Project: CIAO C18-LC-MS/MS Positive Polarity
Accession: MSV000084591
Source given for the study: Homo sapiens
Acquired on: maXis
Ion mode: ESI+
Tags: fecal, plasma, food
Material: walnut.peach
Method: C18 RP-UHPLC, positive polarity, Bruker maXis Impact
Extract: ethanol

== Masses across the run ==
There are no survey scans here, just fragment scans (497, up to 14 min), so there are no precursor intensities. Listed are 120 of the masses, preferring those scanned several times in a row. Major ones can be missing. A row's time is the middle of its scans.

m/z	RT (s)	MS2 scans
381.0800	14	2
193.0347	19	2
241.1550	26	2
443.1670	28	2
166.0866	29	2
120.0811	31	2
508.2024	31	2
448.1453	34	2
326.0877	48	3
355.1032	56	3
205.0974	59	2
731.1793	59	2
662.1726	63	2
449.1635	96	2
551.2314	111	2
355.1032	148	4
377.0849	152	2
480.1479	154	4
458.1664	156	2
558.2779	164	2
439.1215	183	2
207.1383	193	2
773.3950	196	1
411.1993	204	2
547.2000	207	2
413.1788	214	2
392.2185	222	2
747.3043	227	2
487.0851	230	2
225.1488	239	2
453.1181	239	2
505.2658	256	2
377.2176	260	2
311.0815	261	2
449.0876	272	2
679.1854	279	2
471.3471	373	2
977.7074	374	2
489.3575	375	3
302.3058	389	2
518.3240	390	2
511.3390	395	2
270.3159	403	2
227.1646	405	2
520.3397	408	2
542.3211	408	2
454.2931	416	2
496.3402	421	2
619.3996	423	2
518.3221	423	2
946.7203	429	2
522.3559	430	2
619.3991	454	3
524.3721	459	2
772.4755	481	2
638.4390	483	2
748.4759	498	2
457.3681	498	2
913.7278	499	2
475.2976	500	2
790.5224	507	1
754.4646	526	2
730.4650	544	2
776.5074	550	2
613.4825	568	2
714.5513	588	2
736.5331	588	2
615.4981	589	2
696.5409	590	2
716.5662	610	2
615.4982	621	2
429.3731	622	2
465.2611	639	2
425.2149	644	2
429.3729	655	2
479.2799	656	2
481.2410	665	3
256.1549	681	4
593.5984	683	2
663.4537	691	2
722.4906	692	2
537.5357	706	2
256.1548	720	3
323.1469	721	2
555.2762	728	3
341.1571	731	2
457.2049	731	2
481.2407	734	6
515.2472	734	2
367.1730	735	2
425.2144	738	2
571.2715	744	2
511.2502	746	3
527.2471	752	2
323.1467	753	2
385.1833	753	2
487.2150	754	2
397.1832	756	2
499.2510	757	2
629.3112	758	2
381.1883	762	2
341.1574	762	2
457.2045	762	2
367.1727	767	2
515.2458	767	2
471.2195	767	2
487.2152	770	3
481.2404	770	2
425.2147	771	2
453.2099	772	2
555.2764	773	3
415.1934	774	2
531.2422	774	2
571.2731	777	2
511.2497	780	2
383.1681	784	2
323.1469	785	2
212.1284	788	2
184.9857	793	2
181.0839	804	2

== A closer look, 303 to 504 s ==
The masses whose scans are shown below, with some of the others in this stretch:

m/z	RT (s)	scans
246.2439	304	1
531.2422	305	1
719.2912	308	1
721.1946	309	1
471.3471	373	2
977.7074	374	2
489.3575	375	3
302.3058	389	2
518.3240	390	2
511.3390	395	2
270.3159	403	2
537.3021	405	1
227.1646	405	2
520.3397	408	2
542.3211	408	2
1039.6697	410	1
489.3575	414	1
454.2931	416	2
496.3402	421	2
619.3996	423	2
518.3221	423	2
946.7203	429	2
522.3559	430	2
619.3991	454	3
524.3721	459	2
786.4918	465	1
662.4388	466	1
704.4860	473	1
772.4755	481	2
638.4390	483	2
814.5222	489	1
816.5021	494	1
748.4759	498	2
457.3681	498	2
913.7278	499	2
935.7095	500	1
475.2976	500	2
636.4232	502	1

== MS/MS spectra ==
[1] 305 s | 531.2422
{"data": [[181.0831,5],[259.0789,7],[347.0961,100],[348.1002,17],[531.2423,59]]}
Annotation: Ion C23H40NaO12+, likely [M+Na]+ of C23H40O12; structure open.
Candidates for C23H40O12 [M+Na]+, with the chance of each: C=CCCCCCCCCC(=O)OC1OC(COC2OC(CO)C(O)C(O)C2O)C(O)C(O)C1O (in silico): 0.12; none of these: 0.88
Annotated peaks: 531.2423: precursor; 347.0961: C12H20NaO10+ loss of C11H20O2; 259.0789: C9H16NaO7+; 181.0831: C8H14NaO3+

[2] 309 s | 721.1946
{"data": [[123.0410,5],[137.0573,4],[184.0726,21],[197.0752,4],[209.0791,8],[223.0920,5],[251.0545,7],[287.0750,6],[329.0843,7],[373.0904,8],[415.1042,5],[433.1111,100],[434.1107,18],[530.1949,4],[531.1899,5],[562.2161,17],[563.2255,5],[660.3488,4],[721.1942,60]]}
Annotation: Ion C31H38NaO18+, likely [M+Na]+ of C31H38O18; structure open.
Candidates for C31H38O18 [M+Na]+, with the chance of each: CC(=O)OCC1OC(OC2(COC(C)=O)OC(COC(C)=O)C(O)C2OC(=O)C=Cc2ccc(O)cc2)C(OC(C)=O)C(OC(C)=O)C1O: 0.20; CC(=O)OCC1OC(OC2(COC(C)=O)OC(COC(=O)C=Cc3ccc(O)cc3)C(OC(C)=O)C2O)C(O)C(OC(C)=O)C1OC(C)=O: 0.14; CC(=O)OCC1OC(OC2(COC(C)=O)OC(COC(C)=O)C(OC(C)=O)C2OC(=O)C=Cc2ccc(O)cc2)C(OC(C)=O)C(O)C1O: 0.06; CC(=O)OCC1OC(COC(C)=O)(OC2OC(COC(C)=O)C(OC(C)=O)C(O)C2OC(C)=O)C(OC(=O)C=Cc2cccc(O)c2)C1O: 0.05; CC(=O)OCC1OC(OC2(CO)OC(COC(C)=O)C(OC(C)=O)C2OC(=O)C=Cc2ccc(O)cc2)C(O)C(OC(C)=O)C1OC(C)=O: 0.05; none of these: 0.50
Annotated peaks: 721.1942: precursor; 433.1111: C19H22NaO10+; 415.1042: C21H19O9+; 373.0904: C17H18NaO8+; 329.0843: C12H18NaO9+; 287.0750: C10H16NaO8+

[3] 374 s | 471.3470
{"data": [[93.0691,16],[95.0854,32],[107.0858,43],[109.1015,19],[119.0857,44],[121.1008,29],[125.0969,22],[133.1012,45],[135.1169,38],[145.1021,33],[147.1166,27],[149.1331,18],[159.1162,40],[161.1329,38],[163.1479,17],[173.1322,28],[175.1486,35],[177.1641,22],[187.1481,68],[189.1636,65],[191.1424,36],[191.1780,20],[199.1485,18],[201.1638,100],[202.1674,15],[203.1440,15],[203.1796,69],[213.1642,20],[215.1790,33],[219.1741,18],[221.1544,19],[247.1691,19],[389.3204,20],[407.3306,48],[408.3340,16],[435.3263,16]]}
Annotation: The ion is C30H47O4+. Class: Prenol lipids.
Annotated peaks: 435.3263: C30H43O2+ loss of 2 H2O; 407.3306: C29H43O+ loss of CH2O2 + H2O; 389.3204: C29H41+; 247.1691: C16H23O2+; 221.1544: C14H21O2+; 219.1741: C15H23O+; 213.1642: C16H21+; 203.1796: C15H23+; 203.1440: C14H19O+; 201.1638: C15H21+; 199.1485: C15H19+; 189.1636: C14H21+; 187.1481: C14H19+; 177.1641: C13H21+; 175.1486: C13H19+; 173.1322: C13H17+; 163.1479: C12H19+; 161.1329: C12H17+; 149.1331: C11H17+; 147.1166: C11H15+; 145.1021: C11H13+; 135.1169: C10H15+; 133.1012: C10H13+; 125.0969: C8H13O+; 121.1008: C9H13+; 119.0857: C9H11+; 109.1015: C8H13+; 107.0858: C8H11+; 95.0854: C7H11+

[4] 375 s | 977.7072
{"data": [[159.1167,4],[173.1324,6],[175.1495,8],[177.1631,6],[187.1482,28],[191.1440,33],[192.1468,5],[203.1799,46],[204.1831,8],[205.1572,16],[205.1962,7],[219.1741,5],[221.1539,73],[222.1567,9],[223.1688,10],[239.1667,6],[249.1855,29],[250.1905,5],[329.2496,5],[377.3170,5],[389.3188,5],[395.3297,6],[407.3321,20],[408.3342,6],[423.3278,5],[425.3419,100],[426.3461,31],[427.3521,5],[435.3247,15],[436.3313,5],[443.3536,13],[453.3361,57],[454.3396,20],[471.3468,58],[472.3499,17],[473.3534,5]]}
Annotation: The ion is C60H97O10+. Class: Prenol lipids.
Annotated peaks: 471.3468: C30H47O4+; 453.3361: C30H45O3+; 443.3536: C29H47O3+; 425.3419: C29H45O2+; 423.3278: C29H43O2+; 407.3321: C29H43O+; 329.2496: C22H33O2+; 249.1855: C16H25O2+; 221.1539: C14H21O2+; 219.1741: C15H23O+; 205.1962: C15H25+; 203.1799: C15H23+; 191.1440: C13H19O+; 187.1482: C14H19+; 175.1495: C13H19+; 173.1324: C13H17+; 159.1167: C12H15+

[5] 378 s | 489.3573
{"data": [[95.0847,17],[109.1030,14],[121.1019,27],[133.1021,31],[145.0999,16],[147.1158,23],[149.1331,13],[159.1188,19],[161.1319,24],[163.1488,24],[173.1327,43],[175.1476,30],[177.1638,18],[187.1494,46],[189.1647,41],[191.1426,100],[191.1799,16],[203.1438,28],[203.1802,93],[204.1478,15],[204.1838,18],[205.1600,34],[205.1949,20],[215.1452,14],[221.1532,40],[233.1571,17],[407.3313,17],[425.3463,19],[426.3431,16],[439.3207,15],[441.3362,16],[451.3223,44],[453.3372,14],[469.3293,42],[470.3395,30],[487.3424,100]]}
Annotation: Tentatively bayogenin, CC1(C)CCC2(C(=O)O)CCC3(C)C(=CCC4C5(C)CC(O)C(O)C(C)(CO)C5CCC43C)C2C1 or a related isomer (C30H48O5, [M+H]+).
Candidates for C30H48O5 [M+H]+, with the chance of each: bayogenin, CC1(C)CCC2(C(=O)O)CCC3(C)C(=CCC4C5(C)CC(O)C(O)C(C)(CO)C5CCC43C)C2C1: 0.32; Asiatic Acid, CC1CCC2(C(=O)O)CCC3(C)C(=CCC4C5(C)CC(O)C(O)C(C)(CO)C5CCC43C)C2C1C: 0.21; CC1CCC2(C(=O)O)CCC3(C)C(=CCC4C5(CO)CC(O)C(O)C(C)(C)C5CCC43C)C2C1C: 0.03; none of these: 0.44
Annotated peaks: 470.3395: C30H46O4+•; 453.3372: C30H45O3+ loss of 2 H2O; 441.3362: C29H45O3+ loss of CH4O2; 439.3207: C29H43O3+; 407.3313: C29H43O+; 221.1532: C14H21O2+; 205.1949: C15H25+; 205.1600: C14H21O+; 203.1802: C15H23+; 203.1438: C14H19O+; 191.1799: C14H23+; 191.1426: C13H19O+; 189.1647: C14H21+; 187.1494: C14H19+; 177.1638: C13H21+; 175.1476: C13H19+; 173.1327: C13H17+; 163.1488: C12H19+; 161.1319: C12H17+; 149.1331: C11H17+; 133.1021: C10H13+; 121.1019: C9H13+

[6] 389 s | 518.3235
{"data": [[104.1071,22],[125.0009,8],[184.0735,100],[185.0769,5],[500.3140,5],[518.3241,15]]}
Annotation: LPC 18:3, C26H48NO7P, [M+H]+; lysophosphatidylcholine by its class-specific fragments.
Annotated peaks: 518.3241: precursor; 500.3140: C26H47NO6P+ loss of H2O; 184.0735: C5H15NO4P+; 125.0009: C2H6O4P+; 104.1071: C5H14NO+

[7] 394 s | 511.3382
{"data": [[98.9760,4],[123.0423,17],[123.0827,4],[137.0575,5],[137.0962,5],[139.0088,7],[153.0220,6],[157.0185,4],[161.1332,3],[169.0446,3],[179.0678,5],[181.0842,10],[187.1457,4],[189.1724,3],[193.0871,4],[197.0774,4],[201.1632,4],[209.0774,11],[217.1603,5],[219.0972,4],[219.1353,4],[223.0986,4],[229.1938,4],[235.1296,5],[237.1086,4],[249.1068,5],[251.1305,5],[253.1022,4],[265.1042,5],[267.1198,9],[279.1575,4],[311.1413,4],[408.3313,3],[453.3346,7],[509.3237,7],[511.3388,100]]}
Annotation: Low-mass fragments fit 161.1332 C12H17+.

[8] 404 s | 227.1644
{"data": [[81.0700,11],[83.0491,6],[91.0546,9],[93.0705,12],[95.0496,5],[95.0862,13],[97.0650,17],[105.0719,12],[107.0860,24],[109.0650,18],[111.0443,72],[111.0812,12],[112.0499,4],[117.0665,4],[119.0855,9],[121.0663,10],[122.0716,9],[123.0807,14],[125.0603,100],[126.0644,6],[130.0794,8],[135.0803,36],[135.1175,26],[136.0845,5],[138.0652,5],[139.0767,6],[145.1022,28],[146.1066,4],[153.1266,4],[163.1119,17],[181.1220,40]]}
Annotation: Ion C13H23O3+, likely [M+H]+ of C13H22O3; structure open.
Annotated peaks: 181.1220: C11H17O2+ loss of C2H6O; 163.1119: C11H15O+; 145.1022: C11H13+; 135.1175: C10H15+ loss of C3H8O3; 125.0603: C7H9O2+ loss of C6H14O; 123.0807: C8H11O+ loss of C5H12O2; 119.0855: C9H11+; 111.0812: C7H11O+ loss of C6H12O2; 111.0443: C6H7O2+ loss of C7H16O; 109.0650: C7H9O+ loss of C6H14O2; 107.0860: C8H11+ loss of C5H12O3; 97.0650: C6H9O+ loss of C7H14O2; 95.0862: C7H11+ loss of C6H12O3; 95.0496: C6H7O+ loss of C7H16O2; 93.0705: C7H9+ loss of C6H14O3; 91.0546: C7H7+; 83.0491: C5H7O+ loss of C8H16O2; 81.0700: C6H9+ loss of C7H14O3

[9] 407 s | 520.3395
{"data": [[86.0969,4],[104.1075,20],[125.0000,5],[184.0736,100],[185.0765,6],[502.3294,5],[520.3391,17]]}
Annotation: LPC 18:2, C26H50NO7P, [M+H]+; lysophosphatidylcholine by its class-specific fragments.
Annotated peaks: 520.3391: precursor; 502.3294: C26H49NO6P+ loss of H2O; 184.0736: C5H15NO4P+; 125.0000: C2H6O4P+; 104.1075: C5H14NO+; 86.0969: C5H12N+

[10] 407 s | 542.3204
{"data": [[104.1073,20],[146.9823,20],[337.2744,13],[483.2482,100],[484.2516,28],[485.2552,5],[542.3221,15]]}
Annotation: Comes out with scan 9, and the two masses fit one molecule, C26H50NO7P, as [M+H]+ there and [M+Na]+ here. That would make the ion C26H50NNaO7P+.
Annotated peaks: 542.3221: precursor; 483.2482: C23H41NaO7P+ loss of C3H9N; 337.2744: C21H37O3+; 146.9823: C2H5NaO4P+; 104.1073: C5H14NO+

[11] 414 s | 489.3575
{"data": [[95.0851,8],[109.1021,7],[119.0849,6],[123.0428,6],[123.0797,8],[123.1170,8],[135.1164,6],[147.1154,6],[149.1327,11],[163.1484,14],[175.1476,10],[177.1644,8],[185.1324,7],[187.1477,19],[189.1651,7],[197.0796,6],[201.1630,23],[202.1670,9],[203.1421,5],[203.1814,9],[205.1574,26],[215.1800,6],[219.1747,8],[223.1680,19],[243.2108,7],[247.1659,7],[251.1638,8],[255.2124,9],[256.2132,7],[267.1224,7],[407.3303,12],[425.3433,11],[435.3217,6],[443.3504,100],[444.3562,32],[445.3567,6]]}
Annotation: The ion is C30H49O5+. This scan alone may not settle the call.

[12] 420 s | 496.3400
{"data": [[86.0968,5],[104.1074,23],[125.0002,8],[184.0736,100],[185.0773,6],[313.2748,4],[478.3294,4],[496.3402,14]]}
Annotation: Lipid: LPC 16:0 (C24H50NO7P, [M+H]+). The spectrum gives chain length, not branching or attachment site.
Annotated peaks: 496.3402: precursor; 478.3294: C24H49NO6P+ loss of H2O; 313.2748: C19H37O3+ loss of C5H14NO4P; 184.0736: C5H15NO4P+; 125.0002: C2H6O4P+; 104.1074: C5H14NO+; 86.0968: C5H12N+

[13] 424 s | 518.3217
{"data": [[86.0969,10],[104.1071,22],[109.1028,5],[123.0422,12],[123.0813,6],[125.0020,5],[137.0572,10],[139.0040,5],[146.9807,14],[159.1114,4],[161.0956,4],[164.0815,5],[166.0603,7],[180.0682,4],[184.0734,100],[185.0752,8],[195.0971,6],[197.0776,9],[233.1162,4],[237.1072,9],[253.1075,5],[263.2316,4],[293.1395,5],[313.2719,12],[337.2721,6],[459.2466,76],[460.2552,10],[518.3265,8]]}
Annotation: Appears at about the same time as scan 12, and together they fit one molecule, C24H50NO7P, as [M+H]+ there and [M+Na]+ here. So this ion is probably C24H50NNaO7P+.
Annotated peaks: 518.3265: precursor; 337.2721: C19H38NaO3+ loss of C5H12NO4P; 161.0956: C11H13O+; 123.0813: C8H11O+; 104.1071: C5H14NO+; 86.0969: C5H12N+

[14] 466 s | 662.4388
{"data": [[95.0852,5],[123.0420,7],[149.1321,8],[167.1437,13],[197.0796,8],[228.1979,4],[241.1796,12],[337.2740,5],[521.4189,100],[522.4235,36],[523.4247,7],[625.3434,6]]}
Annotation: Tentative composition C34H65NO9P+.

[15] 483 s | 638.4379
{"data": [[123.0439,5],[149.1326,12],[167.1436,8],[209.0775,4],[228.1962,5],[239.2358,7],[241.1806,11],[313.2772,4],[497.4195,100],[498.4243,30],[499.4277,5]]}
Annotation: The ion is C32H65NO9P+. Class: Glycerophospholipids.
Annotated peaks: 497.4195: C30H57O5+ loss of C2H8NO4P; 241.1806: C14H25O3+; 228.1962: C13H26NO2+; 167.1436: C11H19O+; 149.1326: C11H17+

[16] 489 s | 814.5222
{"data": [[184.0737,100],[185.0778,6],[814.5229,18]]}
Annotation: Tentative composition C43H77NO11P+. Class: Glycerophospholipids.
Annotated peaks: 814.5229: precursor; 184.0737: C5H15NO4P+

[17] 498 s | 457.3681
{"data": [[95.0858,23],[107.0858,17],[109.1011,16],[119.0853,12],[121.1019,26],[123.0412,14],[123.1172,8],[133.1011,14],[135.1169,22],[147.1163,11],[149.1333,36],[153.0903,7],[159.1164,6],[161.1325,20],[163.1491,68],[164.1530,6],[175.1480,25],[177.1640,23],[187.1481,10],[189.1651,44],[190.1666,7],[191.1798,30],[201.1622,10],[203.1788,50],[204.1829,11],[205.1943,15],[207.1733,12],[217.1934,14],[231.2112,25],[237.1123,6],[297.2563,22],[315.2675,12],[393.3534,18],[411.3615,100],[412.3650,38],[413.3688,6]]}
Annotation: Ion C30H49O3+, likely [M+H]+ of C30H48O3; structure open. Class: Prenol lipids.
Annotated peaks: 411.3615: C29H47O+ loss of CH2O2; 393.3534: C29H45+ loss of CH2O2 + H2O; 231.2112: C17H27+; 191.1798: C14H23+; 189.1651: C14H21+; 187.1481: C14H19+; 177.1640: C13H21+; 175.1480: C13H19+; 163.1491: C12H19+; 161.1325: C12H17+; 159.1164: C12H15+; 149.1333: C11H17+; 147.1163: C11H15+; 135.1169: C10H15+; 133.1011: C10H13+; 123.1172: C9H15+; 121.1019: C9H13+; 119.0853: C9H11+; 109.1011: C8H13+; 107.0858: C8H11+; 95.0858: C7H11+

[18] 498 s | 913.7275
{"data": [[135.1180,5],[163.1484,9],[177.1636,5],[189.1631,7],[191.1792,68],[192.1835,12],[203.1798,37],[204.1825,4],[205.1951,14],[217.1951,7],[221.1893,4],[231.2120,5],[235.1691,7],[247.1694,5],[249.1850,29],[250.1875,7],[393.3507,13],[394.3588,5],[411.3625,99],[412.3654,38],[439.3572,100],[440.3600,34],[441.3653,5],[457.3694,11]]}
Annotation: Comes out with scan 17, and the two masses fit one molecule, C30H48O3, as [M+H]+ there and [2M+H]+ here. So this ion is probably C60H97O6+.
Annotated peaks: 457.3694: C30H49O3+; 439.3572: C30H47O2+; 411.3625: C29H47O+; 249.1850: C16H25O2+; 247.1694: C16H23O2+; 235.1691: C15H23O2+; 231.2120: C17H27+; 217.1951: C16H25+; 205.1951: C15H25+; 203.1798: C15H23+; 191.1792: C14H23+; 177.1636: C13H21+; 163.1484: C12H19+; 135.1180: C10H15+

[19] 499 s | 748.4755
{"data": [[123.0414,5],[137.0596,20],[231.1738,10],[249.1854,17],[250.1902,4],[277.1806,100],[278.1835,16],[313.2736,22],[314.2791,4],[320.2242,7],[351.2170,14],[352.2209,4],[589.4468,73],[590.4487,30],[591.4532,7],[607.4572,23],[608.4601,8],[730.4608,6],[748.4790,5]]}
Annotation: Tentative composition C38H71NO11P+.
Annotated peaks: 748.4790: precursor; 607.4572: C36H63O7+ loss of C2H8NO4P; 589.4468: C36H61O6+; 351.2170: C20H31O5+; 320.2242: C19H30NO3+; 313.2736: C19H37O3+; 277.1806: C17H25O3+; 249.1854: C16H25O2+

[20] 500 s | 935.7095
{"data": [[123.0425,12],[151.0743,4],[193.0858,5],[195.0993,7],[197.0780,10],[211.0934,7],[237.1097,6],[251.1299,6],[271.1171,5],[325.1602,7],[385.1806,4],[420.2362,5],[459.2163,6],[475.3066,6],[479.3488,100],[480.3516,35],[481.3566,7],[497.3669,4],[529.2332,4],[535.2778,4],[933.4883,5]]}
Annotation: Elutes with scan 17, and together they fit one molecule, C30H48O3, as [M+H]+ there and [2M+Na]+ here. The ion is then C60H96NaO6+.
Annotated peaks: 479.3488: C30H48NaO3+; 475.3066: C28H43O6+; 385.1806: C26H25O3+; 325.1602: C24H21O+; 197.0780: C8H14NaO4+; 195.0993: C9H16NaO3+; 193.0858: C11H13O3+; 151.0743: C7H12NaO2+

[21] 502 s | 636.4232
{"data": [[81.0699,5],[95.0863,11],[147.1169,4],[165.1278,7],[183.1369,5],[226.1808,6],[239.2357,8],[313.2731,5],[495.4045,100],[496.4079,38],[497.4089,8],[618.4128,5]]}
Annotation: The ion is C32H63NO9P+. Class: Glycerophospholipids.
Annotated peaks: 618.4128: C32H61NO8P+ loss of H2O; 495.4045: C30H55O5+ loss of C2H8NO4P; 313.2731: C19H37O3+; 226.1808: C13H24NO2+; 165.1278: C11H17O+; 147.1169: C11H15+; 95.0863: C7H11+; 81.0699: C6H9+

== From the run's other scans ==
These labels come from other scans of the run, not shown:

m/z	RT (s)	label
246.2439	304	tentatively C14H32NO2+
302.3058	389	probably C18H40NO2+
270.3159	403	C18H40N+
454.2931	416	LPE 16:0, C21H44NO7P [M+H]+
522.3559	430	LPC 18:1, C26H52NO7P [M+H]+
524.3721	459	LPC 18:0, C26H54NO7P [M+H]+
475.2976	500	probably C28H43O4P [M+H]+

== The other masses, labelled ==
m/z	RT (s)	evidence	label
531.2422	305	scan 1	probably C23H40O12 [M+Na]+
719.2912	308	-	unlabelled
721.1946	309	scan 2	probably C31H38O18 [M+Na]+
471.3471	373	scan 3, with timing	probably [M+H-H2O]+ of the molecule that gives 489.3575 (tentatively bayogenin or an isomer)
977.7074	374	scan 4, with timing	probably [2M+H]+ of the molecule that gives 489.3575 (tentatively bayogenin or an isomer)
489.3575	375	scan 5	tentatively bayogenin or an isomer, C30H48O5 [M+H]+
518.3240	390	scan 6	LPC 18:3, C26H48NO7P [M+H]+
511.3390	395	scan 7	unlabelled
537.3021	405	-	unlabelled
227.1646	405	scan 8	probably C13H22O3 [M+H]+
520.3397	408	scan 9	LPC 18:2, C26H50NO7P [M+H]+
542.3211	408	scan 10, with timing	probably [M+Na]+ of the molecule that gives 520.3397 (LPC 18:2)
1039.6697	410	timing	probably [2M+H]+ of the molecule that gives 520.3397 (LPC 18:2)
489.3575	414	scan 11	probably C30H49O5+
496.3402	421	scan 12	LPC 16:0, C24H50NO7P [M+H]+
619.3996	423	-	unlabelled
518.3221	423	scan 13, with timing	probably [M+Na]+ of the molecule that gives 496.3402 (LPC 16:0)
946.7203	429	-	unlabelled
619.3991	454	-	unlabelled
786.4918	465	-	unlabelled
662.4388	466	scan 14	tentatively C34H65NO9P+
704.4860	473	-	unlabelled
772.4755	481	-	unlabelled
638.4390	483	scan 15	C32H65NO9P+
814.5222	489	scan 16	tentatively C43H77NO11P+
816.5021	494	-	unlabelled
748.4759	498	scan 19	tentatively C38H71NO11P+
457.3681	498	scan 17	probably C30H48O3 [M+H]+
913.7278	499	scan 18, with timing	probably [2M+H]+ of the molecule that gives 457.3681 (C30H48O3)
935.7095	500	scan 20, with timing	probably [2M+Na]+ of the molecule that gives 457.3681 (C30H48O3)
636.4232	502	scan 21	C32H63NO9P+

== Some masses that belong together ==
- At 375 s, 3 masses probably come from one molecule, tentatively bayogenin or an isomer (C30H48O5): 489.3575 [M+H]+, 471.3471 [M+H-H2O]+ and 977.7074 [2M+H]+.
- At 408 s, 3 masses probably come from one molecule, LPC 18:2 (C26H50NO7P): 520.3397 [M+H]+, 542.3211 [M+Na]+ and 1039.6697 [2M+H]+.
- At 421 s, 2 masses probably come from one molecule, LPC 16:0 (C24H50NO7P): 496.3402 [M+H]+ and 518.3221 [M+Na]+.
- At 498 s, 3 masses probably come from one molecule, C30H48O3: 457.3681 [M+H]+, 913.7278 [2M+H]+ and 935.7095 [2M+Na]+.